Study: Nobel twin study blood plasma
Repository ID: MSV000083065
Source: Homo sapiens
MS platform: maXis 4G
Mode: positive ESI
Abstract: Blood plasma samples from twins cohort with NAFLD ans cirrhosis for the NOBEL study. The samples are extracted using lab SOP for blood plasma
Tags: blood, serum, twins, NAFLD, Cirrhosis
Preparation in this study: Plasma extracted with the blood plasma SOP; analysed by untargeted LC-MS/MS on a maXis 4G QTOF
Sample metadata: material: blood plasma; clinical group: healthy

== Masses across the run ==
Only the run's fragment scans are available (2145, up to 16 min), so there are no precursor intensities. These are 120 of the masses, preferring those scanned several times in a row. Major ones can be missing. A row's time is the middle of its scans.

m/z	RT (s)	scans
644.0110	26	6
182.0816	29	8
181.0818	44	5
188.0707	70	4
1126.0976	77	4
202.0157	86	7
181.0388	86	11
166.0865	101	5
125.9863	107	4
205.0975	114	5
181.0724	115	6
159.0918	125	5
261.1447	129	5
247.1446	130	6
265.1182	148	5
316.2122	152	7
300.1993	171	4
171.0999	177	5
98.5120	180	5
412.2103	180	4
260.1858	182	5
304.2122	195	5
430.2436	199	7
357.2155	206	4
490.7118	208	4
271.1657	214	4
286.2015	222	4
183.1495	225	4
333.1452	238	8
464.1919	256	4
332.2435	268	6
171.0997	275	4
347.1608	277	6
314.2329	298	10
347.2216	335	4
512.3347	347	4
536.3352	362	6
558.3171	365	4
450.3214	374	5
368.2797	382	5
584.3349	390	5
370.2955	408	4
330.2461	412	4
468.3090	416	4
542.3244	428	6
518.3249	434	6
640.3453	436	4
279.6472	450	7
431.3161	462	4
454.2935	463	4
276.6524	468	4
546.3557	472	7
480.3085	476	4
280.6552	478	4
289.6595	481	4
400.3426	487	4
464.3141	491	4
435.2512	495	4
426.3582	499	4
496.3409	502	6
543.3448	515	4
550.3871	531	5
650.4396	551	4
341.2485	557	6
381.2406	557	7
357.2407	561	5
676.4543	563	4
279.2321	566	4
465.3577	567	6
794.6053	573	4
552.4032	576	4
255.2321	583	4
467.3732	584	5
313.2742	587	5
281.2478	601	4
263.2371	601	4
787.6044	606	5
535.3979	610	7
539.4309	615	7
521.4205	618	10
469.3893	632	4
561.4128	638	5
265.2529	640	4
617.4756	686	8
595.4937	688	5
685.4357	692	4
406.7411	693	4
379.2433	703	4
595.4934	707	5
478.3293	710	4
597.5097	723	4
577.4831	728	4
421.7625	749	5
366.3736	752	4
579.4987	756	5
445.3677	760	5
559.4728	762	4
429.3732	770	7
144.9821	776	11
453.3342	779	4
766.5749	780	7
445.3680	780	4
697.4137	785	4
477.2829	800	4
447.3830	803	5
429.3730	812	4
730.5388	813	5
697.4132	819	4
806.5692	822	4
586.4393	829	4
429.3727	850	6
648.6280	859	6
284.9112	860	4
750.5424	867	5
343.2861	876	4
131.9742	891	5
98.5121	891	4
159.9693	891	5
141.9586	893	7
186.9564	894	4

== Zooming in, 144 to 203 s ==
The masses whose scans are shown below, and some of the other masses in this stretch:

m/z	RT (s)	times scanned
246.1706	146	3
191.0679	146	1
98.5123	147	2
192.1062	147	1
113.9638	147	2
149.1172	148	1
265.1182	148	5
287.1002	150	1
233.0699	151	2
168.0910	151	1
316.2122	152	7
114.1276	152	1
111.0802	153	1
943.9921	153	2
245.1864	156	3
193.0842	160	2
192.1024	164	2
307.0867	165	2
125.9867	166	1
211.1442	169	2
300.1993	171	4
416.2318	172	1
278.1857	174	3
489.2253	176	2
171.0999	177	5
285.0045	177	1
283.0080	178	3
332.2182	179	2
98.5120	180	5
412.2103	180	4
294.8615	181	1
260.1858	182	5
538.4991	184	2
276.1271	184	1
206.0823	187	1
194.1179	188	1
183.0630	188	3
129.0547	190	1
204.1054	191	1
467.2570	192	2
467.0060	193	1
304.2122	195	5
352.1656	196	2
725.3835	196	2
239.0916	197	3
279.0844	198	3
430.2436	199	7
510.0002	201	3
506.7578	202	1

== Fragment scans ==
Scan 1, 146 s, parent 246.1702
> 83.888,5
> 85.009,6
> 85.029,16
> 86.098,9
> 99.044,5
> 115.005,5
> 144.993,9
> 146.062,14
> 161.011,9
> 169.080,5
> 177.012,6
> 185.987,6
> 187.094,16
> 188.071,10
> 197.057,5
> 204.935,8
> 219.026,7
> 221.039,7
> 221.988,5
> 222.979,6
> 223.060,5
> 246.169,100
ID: Tentative composition C12H24NO4+.

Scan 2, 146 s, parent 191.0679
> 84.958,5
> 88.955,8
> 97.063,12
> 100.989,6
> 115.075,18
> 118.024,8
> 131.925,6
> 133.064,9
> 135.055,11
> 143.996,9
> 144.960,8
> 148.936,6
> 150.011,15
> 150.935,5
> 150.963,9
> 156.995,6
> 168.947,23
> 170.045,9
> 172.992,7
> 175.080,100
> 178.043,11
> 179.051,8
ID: Tentative composition C9H12NaO3+. This ion alone may not settle the call. Some main peaks are unassigned, so the spectrum may be mixed.

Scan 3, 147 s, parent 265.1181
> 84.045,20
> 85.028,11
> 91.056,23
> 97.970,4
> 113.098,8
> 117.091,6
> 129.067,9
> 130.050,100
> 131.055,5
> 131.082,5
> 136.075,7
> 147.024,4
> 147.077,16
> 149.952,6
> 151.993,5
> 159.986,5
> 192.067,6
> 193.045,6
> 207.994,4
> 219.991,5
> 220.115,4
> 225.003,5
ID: Tentatively Phenylacetylglutamine, NC(=O)CCC(NC(=O)Cc1ccccc1)C(=O)O (C13H16N2O4, [M+H]+). Estimated probability 0.52. Class: Carboxylic acids and derivatives. This scan alone may not settle the call.
Peak assignments:
  147.077 C5H11N2O3+ (loss of C8H6O)
  131.082 C5H11N2O2+ (loss of C8H6O2)
  130.050 C5H8NO3+ (loss of C8H9NO)
  129.067 C5H9N2O2+ (loss of C8H8O2)
  117.091 C6H13O2+ (loss of C7H4N2O2)
  85.028 C4H5O2+ (loss of C9H12N2O2)
  84.045 C4H6NO+ (loss of C9H11NO3)
Ranked candidates for C13H16N2O4 [M+H]+:
  Phenylacetylglutamine, NC(=O)CCC(NC(=O)Cc1ccccc1)C(=O)O, p=0.52
  2-[3-[(2-phenylacetyl)amino]propanoylamino]acetic acid, O=C(O)CNC(=O)CCNC(=O)Cc1ccccc1 (in silico), p=0.04
  none of these, p=0.44

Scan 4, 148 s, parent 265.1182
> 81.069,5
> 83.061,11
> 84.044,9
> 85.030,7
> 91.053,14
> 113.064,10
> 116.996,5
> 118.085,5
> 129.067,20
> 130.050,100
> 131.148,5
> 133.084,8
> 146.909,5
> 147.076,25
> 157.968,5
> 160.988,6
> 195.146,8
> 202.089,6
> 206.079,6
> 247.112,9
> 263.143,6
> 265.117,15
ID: Tentatively Phenylacetylglutamine, NC(=O)CCC(NC(=O)Cc1ccccc1)C(=O)O (C13H16N2O4, [M+H]+). Estimated probability 0.56. Class: Carboxylic acids and derivatives.
Peak assignments:
  265.117 precursor
  147.076 C5H11N2O3+ (loss of C8H6O)
  130.050 C5H8NO3+ (loss of C8H9NO)
  129.067 C5H9N2O2+ (loss of C8H8O2)
  118.085 C5H12NO2+ (loss of C8H5NO2)
  91.053 C7H7+ (loss of C6H10N2O4)
  84.044 C4H6NO+ (loss of C9H11NO3)
  83.061 C4H7N2+ (loss of C9H10O4)
Ranked candidates for C13H16N2O4 [M+H]+:
  Phenylacetylglutamine, NC(=O)CCC(NC(=O)Cc1ccccc1)C(=O)O, p=0.56
  none of these, p=0.44

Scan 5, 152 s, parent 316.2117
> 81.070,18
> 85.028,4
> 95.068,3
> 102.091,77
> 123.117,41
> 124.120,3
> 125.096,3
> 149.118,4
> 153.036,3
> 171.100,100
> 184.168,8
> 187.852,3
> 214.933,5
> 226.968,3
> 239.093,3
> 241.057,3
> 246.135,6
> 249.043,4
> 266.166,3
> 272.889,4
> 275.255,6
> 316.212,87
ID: C16H30NO5+; most likely C16H29NO5 as [M+H]+. No structure assigned. This scan alone may not settle the call. Estimated probability 0.74.
Peak assignments:
  316.212 precursor
  246.135 C11H20NO5+ (loss of C5H10)
  123.117 C9H15+ (loss of C7H15NO5)
  102.091 C5H12NO+
  81.070 C6H9+
Ranked candidates for C16H29NO5 [M+H]+:
  COC(=O)CCC(=O)OCCN1C(C)(C)CC(O)CC1(C)C, p=0.16
  none of these, p=0.84

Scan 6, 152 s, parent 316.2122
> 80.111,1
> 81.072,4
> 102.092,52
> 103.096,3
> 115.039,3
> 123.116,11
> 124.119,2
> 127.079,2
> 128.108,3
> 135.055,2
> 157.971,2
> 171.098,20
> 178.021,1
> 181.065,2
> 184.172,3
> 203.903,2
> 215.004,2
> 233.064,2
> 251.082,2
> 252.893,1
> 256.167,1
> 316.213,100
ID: C16H30NO5+; most likely C16H29NO5 as [M+H]+. No structure assigned. This scan alone may not settle the call. Estimated probability 0.74.
Peak assignments:
  316.213 precursor
  123.116 C9H15+ (loss of C7H15NO5)
  115.039 C5H7O3+
  102.092 C5H12NO+
Ranked candidates for C16H29NO5 [M+H]+:
  COC(=O)CCC(=O)OCCN1C(C)(C)CC(O)CC1(C)C, p=0.16
  none of these, p=0.84

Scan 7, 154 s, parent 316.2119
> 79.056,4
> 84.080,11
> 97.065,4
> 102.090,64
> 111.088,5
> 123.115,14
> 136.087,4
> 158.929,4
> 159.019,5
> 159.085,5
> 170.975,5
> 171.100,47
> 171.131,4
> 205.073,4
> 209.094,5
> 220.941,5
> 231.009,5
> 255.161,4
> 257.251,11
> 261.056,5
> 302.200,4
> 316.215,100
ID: Fragments with one fitting formula: 136.087 C7H10N3+, 97.065 C6H9O+, 84.080 C5H10N+. No formula scored well. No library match.

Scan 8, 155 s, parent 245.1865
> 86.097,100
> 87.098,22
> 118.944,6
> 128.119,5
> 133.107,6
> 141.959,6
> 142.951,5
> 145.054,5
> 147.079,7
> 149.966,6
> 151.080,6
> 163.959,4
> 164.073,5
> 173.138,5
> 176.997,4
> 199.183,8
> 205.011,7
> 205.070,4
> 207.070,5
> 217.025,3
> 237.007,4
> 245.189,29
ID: C12H25N2O3+; most likely C12H24N2O3 as [M+H]+. No structure assigned. Estimated probability 0.90. Class: Carboxylic acids and derivatives.
Peak assignments:
  86.097 C5H12N+ (loss of C7H13NO3)
Ranked candidates for C12H24N2O3 [M+H]+:
  Leucylleucine, CC(C)CC(N)C(=O)NC(CC(C)C)C(=O)O, p=0.19
  H-Leu-Ile-OH, CCC(C)C(NC(=O)C(N)CC(C)C)C(=O)O, p=0.09
  H-Ile-Leu-OH, CCC(C)C(N)C(=O)NC(CC(C)C)C(=O)O, p=0.03
  none of these, p=0.69

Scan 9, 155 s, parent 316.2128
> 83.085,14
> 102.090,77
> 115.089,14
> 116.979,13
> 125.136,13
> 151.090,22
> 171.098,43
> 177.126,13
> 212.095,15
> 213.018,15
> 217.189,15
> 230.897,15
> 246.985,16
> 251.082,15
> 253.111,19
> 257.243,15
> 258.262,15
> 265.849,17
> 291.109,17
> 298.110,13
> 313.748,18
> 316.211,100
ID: Tentative composition C16H30NO5+. This scan alone may not settle the call. Some main peaks are unassigned, so the spectrum may be mixed.

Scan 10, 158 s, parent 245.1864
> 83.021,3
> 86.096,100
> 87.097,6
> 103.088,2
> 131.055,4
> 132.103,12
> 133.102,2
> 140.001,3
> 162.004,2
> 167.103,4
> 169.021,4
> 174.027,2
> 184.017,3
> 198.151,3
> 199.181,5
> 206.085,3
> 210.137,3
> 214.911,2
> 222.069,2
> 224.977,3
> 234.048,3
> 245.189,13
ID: C12H25N2O3+; most likely C12H24N2O3 as [M+H]+. No structure assigned. This scan alone may not settle the call. Estimated probability 0.82.
Peak assignments:
  245.189 precursor
  199.181 C11H23N2O+ (loss of CH2O2)
  86.096 C5H12N+ (loss of C7H13NO3)
Ranked candidates for C12H24N2O3 [M+H]+:
  Leucylleucine, CC(C)CC(N)C(=O)NC(CC(C)C)C(=O)O, p=0.14
  H-Leu-Ile-OH, CCC(C)C(NC(=O)C(N)CC(C)C)C(=O)O, p=0.05
  4-methyl-2-(pentylcarbamoylamino)pentanoic acid, CCCCCNC(=O)NC(CC(C)C)C(=O)O, p=0.03
  none of these, p=0.78

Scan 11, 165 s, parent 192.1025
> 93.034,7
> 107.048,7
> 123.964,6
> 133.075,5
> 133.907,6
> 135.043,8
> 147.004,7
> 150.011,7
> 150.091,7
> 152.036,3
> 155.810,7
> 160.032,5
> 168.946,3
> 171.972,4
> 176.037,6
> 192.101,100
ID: The ion is C11H14NO2+. This scan alone may not settle the call.

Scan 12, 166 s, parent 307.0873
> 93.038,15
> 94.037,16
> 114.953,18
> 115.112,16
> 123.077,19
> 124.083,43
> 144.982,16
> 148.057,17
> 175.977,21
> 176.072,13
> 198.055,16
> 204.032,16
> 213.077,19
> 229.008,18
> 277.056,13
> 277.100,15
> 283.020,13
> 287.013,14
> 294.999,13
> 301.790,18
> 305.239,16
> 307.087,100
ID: Tentative composition C13H15N4O3S+. This scan alone may not settle the call.

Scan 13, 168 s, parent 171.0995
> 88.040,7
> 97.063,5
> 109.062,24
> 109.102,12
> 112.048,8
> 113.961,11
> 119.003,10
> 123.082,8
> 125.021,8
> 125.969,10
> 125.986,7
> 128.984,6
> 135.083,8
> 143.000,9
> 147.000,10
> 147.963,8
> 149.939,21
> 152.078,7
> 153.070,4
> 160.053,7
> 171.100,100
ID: Tentative composition C7H16NaO3+. This ion alone may not settle the call.

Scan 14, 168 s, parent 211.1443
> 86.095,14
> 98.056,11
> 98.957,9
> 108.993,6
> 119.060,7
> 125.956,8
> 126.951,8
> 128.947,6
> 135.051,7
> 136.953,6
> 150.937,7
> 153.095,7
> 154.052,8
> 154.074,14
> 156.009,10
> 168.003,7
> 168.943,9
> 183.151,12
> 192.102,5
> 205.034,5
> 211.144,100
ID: C11H19N2O2+; most likely C11H18N2O2 as [M+H]+. No structure assigned.

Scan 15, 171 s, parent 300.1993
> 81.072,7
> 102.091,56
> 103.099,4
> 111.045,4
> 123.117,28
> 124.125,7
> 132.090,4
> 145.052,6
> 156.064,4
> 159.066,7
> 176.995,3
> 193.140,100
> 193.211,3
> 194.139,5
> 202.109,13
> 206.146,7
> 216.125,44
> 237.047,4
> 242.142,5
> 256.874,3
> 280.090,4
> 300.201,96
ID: Fragments with one fitting formula: 102.091 C5H12NO+. No formula scored well. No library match.

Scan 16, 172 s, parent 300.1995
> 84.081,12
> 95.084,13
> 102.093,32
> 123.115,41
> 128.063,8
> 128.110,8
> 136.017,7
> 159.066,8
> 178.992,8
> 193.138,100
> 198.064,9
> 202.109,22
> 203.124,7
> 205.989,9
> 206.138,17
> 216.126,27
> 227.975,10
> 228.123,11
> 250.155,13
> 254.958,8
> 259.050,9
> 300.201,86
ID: No formula scored well. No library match.

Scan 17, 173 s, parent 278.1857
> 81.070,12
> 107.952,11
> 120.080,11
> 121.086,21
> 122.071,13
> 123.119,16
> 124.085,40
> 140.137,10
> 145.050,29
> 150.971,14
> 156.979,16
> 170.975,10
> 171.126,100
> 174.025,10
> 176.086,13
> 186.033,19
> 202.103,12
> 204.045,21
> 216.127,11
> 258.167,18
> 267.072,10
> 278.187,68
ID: Fragments with one fitting formula: 122.071 C6H8N3+, 81.070 C6H9+. No formula scored well. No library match.

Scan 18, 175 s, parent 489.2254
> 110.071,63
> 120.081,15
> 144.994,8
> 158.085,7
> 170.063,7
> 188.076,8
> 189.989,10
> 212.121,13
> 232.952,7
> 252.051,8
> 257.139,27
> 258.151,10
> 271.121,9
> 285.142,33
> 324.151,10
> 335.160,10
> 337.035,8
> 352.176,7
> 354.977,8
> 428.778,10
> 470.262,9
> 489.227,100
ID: Tentative composition C26H29N6O4+. This scan alone may not settle the call.

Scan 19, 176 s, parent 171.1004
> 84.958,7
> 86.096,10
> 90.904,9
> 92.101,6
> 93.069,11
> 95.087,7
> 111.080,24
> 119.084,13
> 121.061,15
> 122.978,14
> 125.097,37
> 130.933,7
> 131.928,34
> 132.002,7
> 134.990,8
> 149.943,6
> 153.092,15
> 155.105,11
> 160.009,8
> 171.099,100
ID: Losses from the precursor: C2H4O2 to 111.080. Fragments with one fitting formula: 125.097 C8H13O+. No formula scored well. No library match.

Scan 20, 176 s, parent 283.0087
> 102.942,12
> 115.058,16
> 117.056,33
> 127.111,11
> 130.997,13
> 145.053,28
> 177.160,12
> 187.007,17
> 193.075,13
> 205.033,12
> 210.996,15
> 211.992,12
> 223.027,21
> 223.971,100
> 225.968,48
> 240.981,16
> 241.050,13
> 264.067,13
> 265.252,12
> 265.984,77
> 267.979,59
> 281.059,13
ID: Tentative composition C11H12BrN2O2+. This scan alone may not settle the call. Some main peaks are unassigned, so the spectrum may be mixed.

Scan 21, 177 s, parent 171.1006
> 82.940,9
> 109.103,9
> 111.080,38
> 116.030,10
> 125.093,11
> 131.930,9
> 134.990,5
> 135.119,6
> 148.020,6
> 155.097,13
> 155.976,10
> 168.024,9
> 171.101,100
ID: Losses from the precursor: C2H4O2 to 111.080. Fragments with one fitting formula: 111.080 C7H11O+. No formula scored well. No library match.

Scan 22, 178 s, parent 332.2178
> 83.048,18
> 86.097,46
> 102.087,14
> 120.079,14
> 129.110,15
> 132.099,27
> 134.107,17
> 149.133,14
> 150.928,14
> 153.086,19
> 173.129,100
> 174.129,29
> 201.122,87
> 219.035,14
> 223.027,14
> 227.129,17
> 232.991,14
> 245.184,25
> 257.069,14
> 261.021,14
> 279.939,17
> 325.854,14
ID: The ion is C15H30N3O5+. This scan alone may not settle the call.

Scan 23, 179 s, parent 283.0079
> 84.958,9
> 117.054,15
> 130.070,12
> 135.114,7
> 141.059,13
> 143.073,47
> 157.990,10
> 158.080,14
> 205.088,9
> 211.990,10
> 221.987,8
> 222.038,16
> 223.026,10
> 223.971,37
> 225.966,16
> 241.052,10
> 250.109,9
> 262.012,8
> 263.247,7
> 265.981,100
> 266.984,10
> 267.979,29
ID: C11H12BrN2O2+; most likely C11H11BrN2O2 as [M+H]+. No structure assigned. Estimated probability 0.80.
Peak assignments:
  265.981 C11H9BrNO2+ (loss of NH3)
  223.971 C9H7BrNO+ (loss of C2H5NO)
  143.073 C10H9N+•
Ranked candidates for C11H11BrN2O2 [M+H]+:
  5-Bromo-tryptophan, NC(Cc1c[nH]c2ccc(Br)cc12)C(=O)O, p=0.39
  2-amino-3-(6-bromo-1H-indol-3-yl)propanoic acid, NC(Cc1c[nH]c2cc(Br)ccc12)C(=O)O, p=0.18
  3-(2-Amino-ethyl)-5-bromo-1H-indole-2-carboxylic acid, NCCc1c(C(=O)O)[nH]c2ccc(Br)cc12, p=0.09
  none of these, p=0.34

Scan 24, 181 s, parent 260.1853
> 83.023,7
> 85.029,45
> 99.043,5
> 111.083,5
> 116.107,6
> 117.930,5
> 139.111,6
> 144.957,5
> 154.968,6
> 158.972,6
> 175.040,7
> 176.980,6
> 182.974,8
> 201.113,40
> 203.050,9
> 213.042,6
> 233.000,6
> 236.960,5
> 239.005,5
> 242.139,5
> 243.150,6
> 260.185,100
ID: Tentative composition C13H26NO4+.

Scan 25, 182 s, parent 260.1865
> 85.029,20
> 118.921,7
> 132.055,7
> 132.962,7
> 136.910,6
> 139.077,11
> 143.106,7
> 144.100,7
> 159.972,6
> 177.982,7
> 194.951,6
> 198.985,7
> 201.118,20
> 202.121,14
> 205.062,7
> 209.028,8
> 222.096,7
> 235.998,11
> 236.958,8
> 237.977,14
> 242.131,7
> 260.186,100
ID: The ion is C13H26NO4+. This scan alone may not settle the call.

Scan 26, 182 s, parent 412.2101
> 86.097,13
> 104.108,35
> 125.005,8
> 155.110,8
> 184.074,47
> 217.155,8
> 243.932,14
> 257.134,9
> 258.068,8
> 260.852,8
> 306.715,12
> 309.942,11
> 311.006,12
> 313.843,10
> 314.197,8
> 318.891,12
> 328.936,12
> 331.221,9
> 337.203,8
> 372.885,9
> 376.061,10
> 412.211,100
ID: Tentative composition C17H35NO8P+.

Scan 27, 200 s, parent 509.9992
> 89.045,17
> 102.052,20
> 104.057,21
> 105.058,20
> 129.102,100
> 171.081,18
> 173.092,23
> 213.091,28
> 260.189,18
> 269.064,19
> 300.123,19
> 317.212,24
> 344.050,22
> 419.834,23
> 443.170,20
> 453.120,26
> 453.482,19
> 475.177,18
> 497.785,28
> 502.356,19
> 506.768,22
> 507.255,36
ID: Fragments with one fitting formula: 173.092 C7H13N2O3+, 129.102 C6H13N2O+. No formula scored well. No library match.

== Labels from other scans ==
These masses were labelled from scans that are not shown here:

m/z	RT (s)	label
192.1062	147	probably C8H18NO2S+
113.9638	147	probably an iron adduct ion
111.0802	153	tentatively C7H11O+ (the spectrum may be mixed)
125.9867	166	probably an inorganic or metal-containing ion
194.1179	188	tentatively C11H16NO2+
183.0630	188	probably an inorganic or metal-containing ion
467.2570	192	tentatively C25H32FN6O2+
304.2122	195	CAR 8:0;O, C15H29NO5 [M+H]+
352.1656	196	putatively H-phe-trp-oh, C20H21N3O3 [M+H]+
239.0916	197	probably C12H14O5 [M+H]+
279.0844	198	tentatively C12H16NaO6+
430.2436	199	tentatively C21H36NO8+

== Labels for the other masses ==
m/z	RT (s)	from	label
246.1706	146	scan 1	tentatively C12H24NO4+
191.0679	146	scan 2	tentatively C9H12NaO3+ (the spectrum may be mixed)
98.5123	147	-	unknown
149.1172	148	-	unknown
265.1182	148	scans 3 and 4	tentatively Phenylacetylglutamine, C13H16N2O4 [M+H]+
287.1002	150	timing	probably [M+Na]+ of the molecule that gives 265.1182 (tentatively Phenylacetylglutamine)
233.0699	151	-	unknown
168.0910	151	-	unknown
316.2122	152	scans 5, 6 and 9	probably C16H29NO5 [M+H]+
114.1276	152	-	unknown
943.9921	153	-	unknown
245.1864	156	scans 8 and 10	probably C12H24N2O3 [M+H]+
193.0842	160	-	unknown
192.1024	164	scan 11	probably C11H14NO2+
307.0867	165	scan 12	tentatively C13H15N4O3S+
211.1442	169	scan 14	probably C11H18N2O2 [M+H]+
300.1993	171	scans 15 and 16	unknown
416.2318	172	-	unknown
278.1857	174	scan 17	unknown
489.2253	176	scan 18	tentatively C26H29N6O4+
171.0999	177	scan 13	tentatively C7H16NaO3+
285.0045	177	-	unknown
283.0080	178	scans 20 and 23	probably C11H11BrN2O2 [M+H]+
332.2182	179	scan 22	probably C15H30N3O5+
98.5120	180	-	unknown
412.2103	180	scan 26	tentatively C17H35NO8P+
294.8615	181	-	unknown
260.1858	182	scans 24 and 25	tentatively C13H26NO4+
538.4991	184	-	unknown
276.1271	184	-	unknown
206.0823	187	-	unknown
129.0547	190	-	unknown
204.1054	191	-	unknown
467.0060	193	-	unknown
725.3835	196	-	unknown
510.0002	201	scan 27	unknown
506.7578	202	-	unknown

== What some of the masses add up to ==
- At 148 s, 2 masses probably come from one molecule, tentatively Phenylacetylglutamine (C13H16N2O4): 265.1182 [M+H]+ and 287.1002 [M+Na]+.